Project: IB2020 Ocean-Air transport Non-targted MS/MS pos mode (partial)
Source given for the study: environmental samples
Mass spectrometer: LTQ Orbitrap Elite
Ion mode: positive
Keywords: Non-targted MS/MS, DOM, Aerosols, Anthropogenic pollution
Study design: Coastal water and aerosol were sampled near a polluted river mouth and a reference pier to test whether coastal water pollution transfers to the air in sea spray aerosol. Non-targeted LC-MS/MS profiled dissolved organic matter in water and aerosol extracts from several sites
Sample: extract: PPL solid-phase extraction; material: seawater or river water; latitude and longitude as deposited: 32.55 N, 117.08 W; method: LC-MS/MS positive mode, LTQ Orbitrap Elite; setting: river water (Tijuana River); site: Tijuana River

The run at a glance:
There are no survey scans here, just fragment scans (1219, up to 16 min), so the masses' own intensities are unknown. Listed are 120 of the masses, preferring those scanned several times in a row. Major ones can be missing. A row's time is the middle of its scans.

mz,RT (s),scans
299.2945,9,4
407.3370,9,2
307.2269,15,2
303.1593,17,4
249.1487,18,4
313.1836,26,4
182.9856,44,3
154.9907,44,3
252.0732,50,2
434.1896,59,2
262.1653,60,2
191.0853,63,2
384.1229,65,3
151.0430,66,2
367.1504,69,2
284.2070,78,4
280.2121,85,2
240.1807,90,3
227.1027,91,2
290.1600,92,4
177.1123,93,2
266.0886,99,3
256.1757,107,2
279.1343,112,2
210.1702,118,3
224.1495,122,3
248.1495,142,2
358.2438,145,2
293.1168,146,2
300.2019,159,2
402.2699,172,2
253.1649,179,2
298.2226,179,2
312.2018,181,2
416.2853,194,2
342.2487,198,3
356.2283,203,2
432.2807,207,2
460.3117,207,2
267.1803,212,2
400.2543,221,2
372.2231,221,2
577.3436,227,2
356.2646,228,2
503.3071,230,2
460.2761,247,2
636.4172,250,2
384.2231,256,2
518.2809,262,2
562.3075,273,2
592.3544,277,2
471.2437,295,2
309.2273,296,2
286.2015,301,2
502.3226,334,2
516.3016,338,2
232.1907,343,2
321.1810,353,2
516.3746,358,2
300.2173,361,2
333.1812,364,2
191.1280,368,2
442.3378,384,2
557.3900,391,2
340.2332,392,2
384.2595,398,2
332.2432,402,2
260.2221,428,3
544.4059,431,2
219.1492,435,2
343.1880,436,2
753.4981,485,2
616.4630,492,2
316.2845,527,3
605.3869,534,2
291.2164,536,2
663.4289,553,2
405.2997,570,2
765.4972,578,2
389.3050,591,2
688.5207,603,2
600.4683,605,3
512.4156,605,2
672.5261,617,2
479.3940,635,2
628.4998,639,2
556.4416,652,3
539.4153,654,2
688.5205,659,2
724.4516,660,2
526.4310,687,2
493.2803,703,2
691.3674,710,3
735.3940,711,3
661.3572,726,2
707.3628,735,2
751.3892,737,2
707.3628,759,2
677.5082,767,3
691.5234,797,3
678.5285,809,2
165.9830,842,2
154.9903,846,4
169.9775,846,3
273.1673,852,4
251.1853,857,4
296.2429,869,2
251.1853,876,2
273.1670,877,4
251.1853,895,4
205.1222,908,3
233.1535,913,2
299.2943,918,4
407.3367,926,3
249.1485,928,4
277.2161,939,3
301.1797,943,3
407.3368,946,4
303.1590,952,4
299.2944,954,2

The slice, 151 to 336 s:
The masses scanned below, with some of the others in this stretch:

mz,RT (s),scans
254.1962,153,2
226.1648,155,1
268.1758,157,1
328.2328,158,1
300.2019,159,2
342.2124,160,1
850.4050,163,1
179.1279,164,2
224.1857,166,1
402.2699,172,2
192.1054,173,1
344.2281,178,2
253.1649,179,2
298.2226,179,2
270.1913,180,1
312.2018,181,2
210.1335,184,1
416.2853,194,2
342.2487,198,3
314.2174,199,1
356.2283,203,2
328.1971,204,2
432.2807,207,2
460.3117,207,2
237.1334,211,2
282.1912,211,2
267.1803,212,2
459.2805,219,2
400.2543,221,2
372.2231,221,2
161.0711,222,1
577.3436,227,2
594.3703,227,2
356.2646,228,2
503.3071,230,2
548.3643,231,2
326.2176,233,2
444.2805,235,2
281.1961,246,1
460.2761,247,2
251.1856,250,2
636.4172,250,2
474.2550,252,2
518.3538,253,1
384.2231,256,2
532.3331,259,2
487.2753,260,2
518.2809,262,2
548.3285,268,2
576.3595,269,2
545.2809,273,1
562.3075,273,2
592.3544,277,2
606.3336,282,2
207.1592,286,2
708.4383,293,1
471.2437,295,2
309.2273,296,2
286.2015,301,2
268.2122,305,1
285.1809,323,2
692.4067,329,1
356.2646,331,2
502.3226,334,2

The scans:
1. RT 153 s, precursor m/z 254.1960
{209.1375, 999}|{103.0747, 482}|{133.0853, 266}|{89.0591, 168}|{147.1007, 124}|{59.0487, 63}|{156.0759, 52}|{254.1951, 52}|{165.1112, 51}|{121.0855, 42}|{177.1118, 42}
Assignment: Ion C11H28NO5+, likely [M+NH4]+ of C11H24O5; structure open. Confidence 0.77. Class: Organooxygen compounds.
Peaks: 59.0487 = C3H7O+ | 89.0591 = C4H9O2+ | 103.0747 = C5H11O2+ | 121.0855 = C5H13O3+ | 165.1112 = C7H17O4+ (C4H11NO lost) | 177.1118 = C8H17O4+ | 209.1375 = C9H21O5+ (C2H7N lost) | 254.1951 = C11H28NO5+ (precursor)
Chance of each structure for C11H24O5 [M+NH4]+: 1-[2-[2-(2-ethoxyethoxy)ethoxy]ethoxy]-2-methoxyethane, CCOCCOCCOCCOCCOC, p=0.21 | other, p=0.79

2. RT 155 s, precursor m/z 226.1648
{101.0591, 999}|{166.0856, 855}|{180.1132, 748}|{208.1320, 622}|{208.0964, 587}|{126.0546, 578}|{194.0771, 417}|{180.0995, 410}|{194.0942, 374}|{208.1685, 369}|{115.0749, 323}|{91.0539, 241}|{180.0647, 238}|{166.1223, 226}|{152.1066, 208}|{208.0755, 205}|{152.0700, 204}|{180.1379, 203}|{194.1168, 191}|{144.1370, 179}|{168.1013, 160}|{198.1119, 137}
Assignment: Tentative composition C9H24NO5+. This ion alone may not settle the call.

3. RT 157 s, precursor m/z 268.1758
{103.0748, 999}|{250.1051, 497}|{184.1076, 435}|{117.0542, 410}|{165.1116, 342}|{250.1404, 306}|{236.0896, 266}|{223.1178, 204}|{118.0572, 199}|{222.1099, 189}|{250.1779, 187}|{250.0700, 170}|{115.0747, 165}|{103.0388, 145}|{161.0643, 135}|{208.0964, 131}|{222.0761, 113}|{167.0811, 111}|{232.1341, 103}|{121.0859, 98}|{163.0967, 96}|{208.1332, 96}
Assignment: Tentative composition C11H26NO6+. Confidence 0.63.
Peaks: 103.0388 = C4H7O3+ | 103.0748 = C5H11O2+ | 115.0747 = C6H11O2+ | 117.0542 = C5H9O3+ | 121.0859 = C5H13O3+ | 165.1116 = C7H17O4+

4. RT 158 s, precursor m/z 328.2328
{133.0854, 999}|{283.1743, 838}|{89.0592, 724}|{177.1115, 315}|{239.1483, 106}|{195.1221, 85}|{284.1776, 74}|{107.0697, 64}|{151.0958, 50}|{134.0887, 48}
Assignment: Ion C14H34NO7+, likely [M+NH4]+ of C14H30O7; structure open. Confidence 0.90. Class: Organooxygen compounds.
Peaks: 89.0592 = C4H9O2+ | 107.0697 = C4H11O3+ | 151.0958 = C6H15O4+ | 177.1115 = C8H17O4+ | 195.1221 = C8H19O5+ | 239.1483 = C10H23O6+ (C4H11NO lost) | 283.1743 = C12H27O7+ (C2H7N lost)
Chance of each structure for C14H30O7 [M+NH4]+: CCOCCOCCOCCOCCOCCOCCO, p=0.61 | other, p=0.39

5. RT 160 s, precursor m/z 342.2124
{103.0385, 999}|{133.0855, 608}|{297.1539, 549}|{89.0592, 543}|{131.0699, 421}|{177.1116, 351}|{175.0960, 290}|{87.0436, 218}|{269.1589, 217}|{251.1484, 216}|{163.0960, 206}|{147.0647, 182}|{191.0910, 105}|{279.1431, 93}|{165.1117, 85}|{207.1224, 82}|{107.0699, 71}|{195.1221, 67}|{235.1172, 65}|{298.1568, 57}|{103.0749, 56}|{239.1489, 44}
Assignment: [M+NH4]+ of C14H28O8; a weak lead is CCOC(=O)COCCOCCOCCOCCOCCO or something close to it. Confidence 0.51.
Peaks: 87.0436 = C4H7O2+ | 89.0592 = C4H9O2+ | 103.0385 = C4H7O3+ | 103.0749 = C5H11O2+ | 107.0699 = C4H11O3+ | 131.0699 = C6H11O3+ | 147.0647 = C6H11O4+ | 163.0960 = C7H15O4+ | 165.1117 = C7H17O4+ | 175.0960 = C8H15O4+ | 177.1116 = C8H17O4+ | 195.1221 = C8H19O5+ | 207.1224 = C9H19O5+ | 251.1484 = C11H23O6+ (C3H9NO2 lost) | 269.1589 = C11H25O7+ (C3H7NO lost) | 279.1431 = C12H23O7+ | 297.1539 = C12H25O8+ (C2H7N lost)
Chance of each structure for C14H28O8 [M+NH4]+: CCOC(=O)COCCOCCOCCOCCOCCO, p=0.42 | other, p=0.58

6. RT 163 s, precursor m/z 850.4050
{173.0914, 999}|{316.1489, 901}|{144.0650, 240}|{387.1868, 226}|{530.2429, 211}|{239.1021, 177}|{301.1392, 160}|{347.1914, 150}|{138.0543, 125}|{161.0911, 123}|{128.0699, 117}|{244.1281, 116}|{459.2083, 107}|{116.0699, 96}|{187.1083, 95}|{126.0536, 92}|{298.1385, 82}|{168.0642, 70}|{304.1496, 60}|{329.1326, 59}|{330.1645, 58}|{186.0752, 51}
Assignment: Ion C35H60N7O17+, likely [M+H]+ of C35H59N7O17; structure open. Confidence 0.89. Class: Carboxylic acids and derivatives.
Peaks: 116.0699 = C5H10NO2+ | 126.0536 = C6H8NO2+ | 128.0699 = C6H10NO2+ | 138.0543 = C7H8NO2+ | 144.0650 = C6H10NO3+ | 161.0911 = C6H13N2O3+ | 168.0642 = C8H10NO3+ | 173.0914 = C7H13N2O3+ | 186.0752 = C8H12NO4+ | 244.1281 = C10H18N3O4+ | 329.1326 = C14H21N2O7+ | 347.1914 = C14H27N4O6+

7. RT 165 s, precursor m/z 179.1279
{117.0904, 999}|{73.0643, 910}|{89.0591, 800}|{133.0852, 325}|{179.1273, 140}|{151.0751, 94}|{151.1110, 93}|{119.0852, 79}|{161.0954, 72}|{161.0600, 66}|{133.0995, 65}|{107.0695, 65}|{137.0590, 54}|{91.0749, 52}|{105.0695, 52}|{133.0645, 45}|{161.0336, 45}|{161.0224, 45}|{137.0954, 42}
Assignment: [M+H]+ of C8H18O4; best candidate, uncertain: 2-[2-(2-Ethoxyethoxy)ethoxy]ethanol, CCOCCOCCOCCO. Confidence 0.60.
Peaks: 73.0643 = C4H9O+ | 89.0591 = C4H9O2+ (C4H10O2 lost) | 91.0749 = C4H11O2+ (C4H8O2 lost) | 107.0695 = C4H11O3+ (C4H8O lost) | 117.0904 = C6H13O2+ (C2H6O2 lost) | 179.1273 = C8H19O4+ (precursor)
Chance of each structure for C8H18O4 [M+H]+: 2-[2-(2-Ethoxyethoxy)ethoxy]ethanol, CCOCCOCCOCCO, p=0.60 | other, p=0.40

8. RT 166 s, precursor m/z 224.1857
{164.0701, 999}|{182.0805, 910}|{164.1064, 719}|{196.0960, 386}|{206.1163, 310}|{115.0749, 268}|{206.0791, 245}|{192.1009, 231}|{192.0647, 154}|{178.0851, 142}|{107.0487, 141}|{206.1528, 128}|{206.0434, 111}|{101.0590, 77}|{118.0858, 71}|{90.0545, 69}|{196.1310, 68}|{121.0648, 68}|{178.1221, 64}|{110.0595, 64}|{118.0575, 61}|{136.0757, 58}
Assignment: No confident match or formula.

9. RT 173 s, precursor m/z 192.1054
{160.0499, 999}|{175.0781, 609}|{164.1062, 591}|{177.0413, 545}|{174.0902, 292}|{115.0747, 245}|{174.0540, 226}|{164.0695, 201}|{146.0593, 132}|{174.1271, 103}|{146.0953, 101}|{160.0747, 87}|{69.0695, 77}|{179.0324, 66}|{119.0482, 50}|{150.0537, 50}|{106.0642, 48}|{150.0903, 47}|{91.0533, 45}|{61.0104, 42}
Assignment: Losses from the precursor: NH3 to 175.0781. By mass alone: 115.0747 C6H11O2+, 69.0695 C5H9+.

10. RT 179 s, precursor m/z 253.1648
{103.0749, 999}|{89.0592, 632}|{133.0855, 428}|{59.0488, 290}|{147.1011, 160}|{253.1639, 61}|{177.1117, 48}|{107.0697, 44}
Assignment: Level 2: 2,5,8,11,14-Pentaoxahexadecan-16-ol | C11H24O6 | [M+H]+ | COCCOCCOCCOCCOCCO. (Organooxygen compounds).
Peaks: 59.0488 = C3H7O+ | 89.0592 = C4H9O2+ | 103.0749 = C5H11O2+ (piece *CCOCCOC) | 147.1011 = C7H15O3+ (piece *CCOCCOCCOC) | 177.1117 = C8H17O4+ (C3H8O2 lost) | 253.1639 = C11H25O6+ (precursor)

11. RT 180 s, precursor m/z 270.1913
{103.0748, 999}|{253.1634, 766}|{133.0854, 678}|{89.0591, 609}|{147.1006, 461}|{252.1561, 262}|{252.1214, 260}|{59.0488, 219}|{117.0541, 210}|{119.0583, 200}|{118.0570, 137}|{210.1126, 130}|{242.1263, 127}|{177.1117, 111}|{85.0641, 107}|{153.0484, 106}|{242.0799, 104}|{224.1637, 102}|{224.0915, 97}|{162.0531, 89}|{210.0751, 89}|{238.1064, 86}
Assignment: Comes out with scan 10, and the two masses fit one molecule, C11H24O6, as [M+H]+ there and [M+NH4]+ here. [M+NH4]+ of C11H24O6; best candidate, uncertain: 2,5,8,11,14-Pentaoxahexadecan-16-ol, COCCOCCOCCOCCOCCO. Confidence 0.61.
Peaks: 59.0488 = C3H7O+ | 85.0641 = C5H9O+ | 89.0591 = C4H9O2+ | 103.0748 = C5H11O2+ | 117.0541 = C5H9O3+ | 147.1006 = C7H15O3+ | 177.1117 = C8H17O4+ | 253.1634 = C11H25O6+ (NH3 lost)
Chance of each structure for C11H24O6 [M+NH4]+: 2,5,8,11,14-Pentaoxahexadecan-16-ol, COCCOCCOCCOCCOCCO, p=0.61 | other, p=0.39

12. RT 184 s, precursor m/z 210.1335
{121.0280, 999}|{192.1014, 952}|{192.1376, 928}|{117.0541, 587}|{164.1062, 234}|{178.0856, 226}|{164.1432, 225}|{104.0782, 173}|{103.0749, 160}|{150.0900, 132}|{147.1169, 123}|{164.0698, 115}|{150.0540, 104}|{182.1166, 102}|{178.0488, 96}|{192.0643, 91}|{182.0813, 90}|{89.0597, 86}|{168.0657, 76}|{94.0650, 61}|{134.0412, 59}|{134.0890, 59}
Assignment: The ion is C8H20NO5+. This ion alone may not settle the call.

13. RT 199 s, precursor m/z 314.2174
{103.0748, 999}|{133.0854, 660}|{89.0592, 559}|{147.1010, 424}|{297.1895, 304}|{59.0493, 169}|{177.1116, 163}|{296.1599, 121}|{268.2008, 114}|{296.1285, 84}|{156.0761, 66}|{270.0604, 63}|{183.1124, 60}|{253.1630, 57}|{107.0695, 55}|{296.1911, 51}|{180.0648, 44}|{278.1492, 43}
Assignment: Losses from the precursor: NH3 to 297.1895. By mass alone: 156.0761 C6H10N3O2+, 107.0695 C4H11O3+, 103.0748 C5H11O2+, 89.0592 C4H9O2+, 59.0493 C3H7O+. Commonly read as 89.0592 (polyethylene glycol unit), though other structures fit.

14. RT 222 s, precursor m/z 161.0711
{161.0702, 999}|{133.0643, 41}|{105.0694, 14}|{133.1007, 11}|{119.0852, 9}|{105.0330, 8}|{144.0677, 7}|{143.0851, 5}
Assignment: Ion C9H9N2O+, likely [M+H]+ of C9H8N2O; structure open.

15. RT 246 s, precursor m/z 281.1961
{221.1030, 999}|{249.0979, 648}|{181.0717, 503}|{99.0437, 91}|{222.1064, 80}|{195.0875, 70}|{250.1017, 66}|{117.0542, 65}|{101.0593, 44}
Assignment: No confident match or formula.

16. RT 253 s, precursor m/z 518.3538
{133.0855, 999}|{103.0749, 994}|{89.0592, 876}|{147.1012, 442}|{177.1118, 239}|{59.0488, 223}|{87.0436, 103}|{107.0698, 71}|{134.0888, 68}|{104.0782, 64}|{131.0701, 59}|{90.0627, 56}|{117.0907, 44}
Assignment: Ion C23H52NO11+, likely [M+NH4]+ of C23H48O11; structure open. Confidence 0.86. Class: Organooxygen compounds. This scan alone may not settle the call.
Peaks: 59.0488 = C3H7O+ | 87.0436 = C4H7O2+ | 89.0592 = C4H9O2+ | 103.0749 = C5H11O2+ | 107.0698 = C4H11O3+ | 117.0907 = C6H13O2+ | 131.0701 = C6H11O3+ | 147.1012 = C7H15O3+ | 177.1118 = C8H17O4+

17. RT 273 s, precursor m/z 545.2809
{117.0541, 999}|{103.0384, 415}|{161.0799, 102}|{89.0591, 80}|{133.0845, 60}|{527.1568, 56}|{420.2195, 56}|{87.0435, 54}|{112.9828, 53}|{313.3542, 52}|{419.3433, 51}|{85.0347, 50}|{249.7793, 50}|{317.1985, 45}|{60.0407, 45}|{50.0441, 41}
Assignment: [M+H]+ of C23H44O14; best candidate, uncertain: COC(=O)COCCOCCOCCOCCOCCOCCOCCOCCOCCOCC(=O)O. Confidence 0.62. Class: Carboxylic acids and derivatives.
Peaks: 87.0435 = C4H7O2+ | 89.0591 = C4H9O2+ | 103.0384 = C4H7O3+ | 117.0541 = C5H9O3+ | 161.0799 = C7H13O4+
Chance of each structure for C23H44O14 [M+H]+: COC(=O)COCCOCCOCCOCCOCCOCCOCCOCCOCCOCC(=O)O, p=0.62 | other, p=0.38

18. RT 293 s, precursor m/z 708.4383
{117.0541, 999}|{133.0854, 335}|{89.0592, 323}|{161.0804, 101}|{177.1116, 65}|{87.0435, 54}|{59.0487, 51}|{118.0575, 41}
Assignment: Ion C31H66NO16+, likely [M+NH4]+ of C31H62O16; structure open. Confidence 0.78.
Peaks: 59.0487 = C3H7O+ | 87.0435 = C4H7O2+ | 89.0592 = C4H9O2+ | 117.0541 = C5H9O3+ | 161.0804 = C7H13O4+ | 177.1116 = C8H17O4+
Chance of each structure for C31H62O16 [M+NH4]+: CCOCCOCCOCCOCCOCCOCCOCCOCCOCCOCCOCCOCCOCCOCC(=O)OC (in silico), p=0.07 | CCOC(=O)CCOCCOCCOCCOCCOCCOCCOCCOCCOCCOCCOCCOCCOCCO (in silico), p=0.06 | OCCOCCOCCOCCOCCOCCOCCOCCOCCOCCOCCOCCOCCOCCOCC1CO1, p=0.03 | other, p=0.84

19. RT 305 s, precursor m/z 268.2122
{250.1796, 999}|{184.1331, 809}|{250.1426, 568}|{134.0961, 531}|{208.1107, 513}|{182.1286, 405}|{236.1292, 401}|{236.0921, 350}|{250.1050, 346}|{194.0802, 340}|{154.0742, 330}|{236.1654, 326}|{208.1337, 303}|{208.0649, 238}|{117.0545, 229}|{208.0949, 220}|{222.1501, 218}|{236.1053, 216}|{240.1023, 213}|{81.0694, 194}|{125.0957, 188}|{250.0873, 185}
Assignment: Not annotated.

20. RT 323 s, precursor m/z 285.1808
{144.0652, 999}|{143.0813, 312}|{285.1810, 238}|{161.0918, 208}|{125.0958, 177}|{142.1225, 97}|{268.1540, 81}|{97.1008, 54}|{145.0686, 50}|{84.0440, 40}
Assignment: Ion C14H25N2O4+, likely [M+H]+ of C14H24N2O4; structure open. Confidence 0.82. Class: Carboxylic acids and derivatives.
Peaks: 84.0440 = C4H6NO+ | 97.1008 = C7H13+ | 125.0958 = C8H13O+ | 142.1225 = C8H16NO+ | 143.0813 = C6H11N2O2+ | 144.0652 = C6H10NO3+ | 161.0918 = C6H13N2O3+ | 268.1540 = C14H22NO4+ (NH3 lost) | 285.1810 = C14H25N2O4+ (precursor)
Chance of each structure: CCCCCC=CC(=O)NC(CCC(N)=O)C(=O)OC as [M+H]+ (in silico), p=0.15 | CCCCCC(O)CC(=O)NC(CCC(N)=O)C(=O)OC as [M+H-H2O]+ (in silico), p=0.05 | other, p=0.80

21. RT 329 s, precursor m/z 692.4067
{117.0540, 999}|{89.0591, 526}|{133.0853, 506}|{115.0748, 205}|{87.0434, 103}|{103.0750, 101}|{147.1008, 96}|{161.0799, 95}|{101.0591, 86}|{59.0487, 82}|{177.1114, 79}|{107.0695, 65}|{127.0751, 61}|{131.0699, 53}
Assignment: Ion C30H62NO16+, likely [M+NH4]+ of C30H58O16; structure open. Confidence 0.93.
Peaks: 59.0487 = C3H7O+ | 87.0434 = C4H7O2+ | 89.0591 = C4H9O2+ | 101.0591 = C5H9O2+ | 103.0750 = C5H11O2+ | 107.0695 = C4H11O3+ | 115.0748 = C6H11O2+ | 117.0540 = C5H9O3+ | 127.0751 = C7H11O2+ | 131.0699 = C6H11O3+ | 147.1008 = C7H15O3+ | 161.0799 = C7H13O4+ | 177.1114 = C8H17O4+

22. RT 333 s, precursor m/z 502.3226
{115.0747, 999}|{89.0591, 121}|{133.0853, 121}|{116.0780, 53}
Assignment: Ion C22H48NO11+, likely [M+NH4]+ of C22H44O11; structure open. Confidence 1.00.
Peaks: 89.0591 = C4H9O2+ | 115.0747 = C6H11O2+
Chance of each structure for C22H44O11 [M+NH4]+: CCCC(=O)OCCOCCOCCOCCOCCOCCOCCOCCOCCO, p=0.47 | CC(C)C(=O)OCCOCCOCCOCCOCCOCCOCCOCCOCCO (in silico), p=0.06 | C=COCCOCCOCCOCCOCCOCCOCCOCCOCCOCCO, p=0.05 | other, p=0.42

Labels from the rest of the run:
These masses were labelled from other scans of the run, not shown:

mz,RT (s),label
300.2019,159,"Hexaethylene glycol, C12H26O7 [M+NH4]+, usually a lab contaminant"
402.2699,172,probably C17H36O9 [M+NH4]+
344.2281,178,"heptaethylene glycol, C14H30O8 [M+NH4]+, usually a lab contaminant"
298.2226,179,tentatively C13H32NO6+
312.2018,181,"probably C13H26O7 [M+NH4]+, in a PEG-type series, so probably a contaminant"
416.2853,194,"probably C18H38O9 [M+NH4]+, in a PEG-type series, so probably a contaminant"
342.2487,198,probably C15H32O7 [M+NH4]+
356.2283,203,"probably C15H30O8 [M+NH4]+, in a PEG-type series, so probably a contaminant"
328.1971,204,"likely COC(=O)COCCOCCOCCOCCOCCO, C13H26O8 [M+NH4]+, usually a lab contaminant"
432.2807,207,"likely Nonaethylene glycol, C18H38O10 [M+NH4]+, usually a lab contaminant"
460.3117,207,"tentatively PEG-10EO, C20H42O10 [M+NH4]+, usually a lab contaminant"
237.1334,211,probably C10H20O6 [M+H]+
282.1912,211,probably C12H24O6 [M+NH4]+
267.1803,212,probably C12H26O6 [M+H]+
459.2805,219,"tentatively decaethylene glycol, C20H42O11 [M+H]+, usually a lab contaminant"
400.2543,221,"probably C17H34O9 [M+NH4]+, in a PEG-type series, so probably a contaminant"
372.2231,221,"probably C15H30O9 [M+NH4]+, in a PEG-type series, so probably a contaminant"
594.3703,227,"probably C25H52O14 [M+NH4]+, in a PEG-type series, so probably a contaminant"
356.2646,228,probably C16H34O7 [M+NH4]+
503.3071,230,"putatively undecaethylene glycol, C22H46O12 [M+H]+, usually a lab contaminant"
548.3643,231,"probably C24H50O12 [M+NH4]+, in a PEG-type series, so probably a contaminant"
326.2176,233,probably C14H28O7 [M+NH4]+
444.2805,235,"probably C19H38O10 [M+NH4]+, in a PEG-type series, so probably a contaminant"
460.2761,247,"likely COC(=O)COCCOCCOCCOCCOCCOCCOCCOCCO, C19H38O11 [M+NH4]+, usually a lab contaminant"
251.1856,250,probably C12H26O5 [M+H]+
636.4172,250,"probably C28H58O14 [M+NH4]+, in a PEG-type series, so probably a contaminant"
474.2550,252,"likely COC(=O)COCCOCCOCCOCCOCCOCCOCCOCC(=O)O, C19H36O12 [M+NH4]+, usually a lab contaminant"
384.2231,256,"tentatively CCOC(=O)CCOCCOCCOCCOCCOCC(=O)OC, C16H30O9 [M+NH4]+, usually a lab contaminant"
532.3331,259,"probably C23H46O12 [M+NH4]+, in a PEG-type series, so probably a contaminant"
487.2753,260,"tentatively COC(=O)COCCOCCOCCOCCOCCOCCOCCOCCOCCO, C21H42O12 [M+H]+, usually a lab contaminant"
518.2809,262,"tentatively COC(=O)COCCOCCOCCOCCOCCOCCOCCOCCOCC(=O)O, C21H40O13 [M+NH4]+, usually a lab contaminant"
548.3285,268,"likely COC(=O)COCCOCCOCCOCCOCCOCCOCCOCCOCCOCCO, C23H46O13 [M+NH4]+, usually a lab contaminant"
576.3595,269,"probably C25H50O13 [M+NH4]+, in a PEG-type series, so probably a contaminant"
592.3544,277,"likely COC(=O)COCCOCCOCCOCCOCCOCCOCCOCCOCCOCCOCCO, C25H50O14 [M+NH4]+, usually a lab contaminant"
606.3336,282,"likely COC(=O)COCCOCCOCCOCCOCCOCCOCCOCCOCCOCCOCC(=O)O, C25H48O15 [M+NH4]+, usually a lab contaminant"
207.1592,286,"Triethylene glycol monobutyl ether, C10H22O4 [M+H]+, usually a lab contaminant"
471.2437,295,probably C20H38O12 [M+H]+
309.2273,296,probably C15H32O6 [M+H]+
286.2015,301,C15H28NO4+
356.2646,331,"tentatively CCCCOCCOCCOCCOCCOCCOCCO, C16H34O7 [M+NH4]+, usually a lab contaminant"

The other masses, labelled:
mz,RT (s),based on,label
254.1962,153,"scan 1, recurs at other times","probably C11H24O5 [M+NH4]+ (perhaps background, or a peak's tail)"
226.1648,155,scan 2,tentatively C9H24NO5+
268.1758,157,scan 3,"tentatively C11H26NO6+, in a PEG-type series, so probably a contaminant"
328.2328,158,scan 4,"probably C14H30O7 [M+NH4]+, in a PEG-type series, so probably a contaminant"
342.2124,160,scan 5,"tentatively CCOC(=O)COCCOCCOCCOCCOCCO or an isomer, C14H28O8 [M+NH4]+, usually a lab contaminant"
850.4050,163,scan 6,probably C35H59N7O17 [M+H]+
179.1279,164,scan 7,"tentatively 2-[2-(2-Ethoxyethoxy)ethoxy]ethanol, C8H18O4 [M+H]+, usually a lab contaminant"
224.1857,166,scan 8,no label
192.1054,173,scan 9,no label
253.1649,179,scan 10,"putatively 2,5,8,11,14-Pentaoxahexadecan-16-ol, C11H24O6 [M+H]+, usually a lab contaminant"
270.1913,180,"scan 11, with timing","probably [M+NH4]+ of the molecule that gives 253.1649 (putatively 2,5,8,11,14-Pentaoxahexadecan-16-ol), usually a lab contaminant"
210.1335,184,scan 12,probably C8H20NO5+
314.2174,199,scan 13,no label
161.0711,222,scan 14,probably C9H8N2O [M+H]+
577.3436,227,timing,"probably [M+H]+ of the molecule that gives 594.3703 (C25H52O14), in a PEG-type series, so probably a contaminant"
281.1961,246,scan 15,no label
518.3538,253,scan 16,probably C23H48O11 [M+NH4]+
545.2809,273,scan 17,"tentatively COC(=O)COCCOCCOCCOCCOCCOCCOCCOCCOCCOCC(=O)O, C23H44O14 [M+H]+, usually a lab contaminant"
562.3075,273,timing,"probably [M+NH4]+ of the molecule that gives 545.2809 (tentatively COC(=O)COCCOCCOCCOCCOCCOCCOCCOCCOCCOCC(=O)O), usually a lab contaminant"
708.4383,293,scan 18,probably C31H62O16 [M+NH4]+
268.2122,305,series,"probably a PEG-type polymer or detergent, one of a series with steps of C2H4O"
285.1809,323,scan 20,probably C14H24N2O4 [M+H]+
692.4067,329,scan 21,probably C30H58O16 [M+NH4]+
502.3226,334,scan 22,probably C22H44O11 [M+NH4]+

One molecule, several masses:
- At 179 s, 2 masses probably come from one molecule, putatively 2,5,8,11,14-Pentaoxahexadecan-16-ol (C11H24O6), usually a lab contaminant: 253.1649 [M+H]+ and 270.1913 [M+NH4]+.
- At 227 s, 2 masses probably come from one molecule, C25H52O14, in a PEG-type series, so probably a contaminant: 594.3703 [M+NH4]+ and 577.3436 [M+H]+.
- At 273 s, 2 masses probably come from one molecule, tentatively COC(=O)COCCOCCOCCOCCOCCOCCOCCOCCOCCOCC(=O)O (C23H44O14), usually a lab contaminant: 545.2809 [M+H]+ and 562.3075 [M+NH4]+.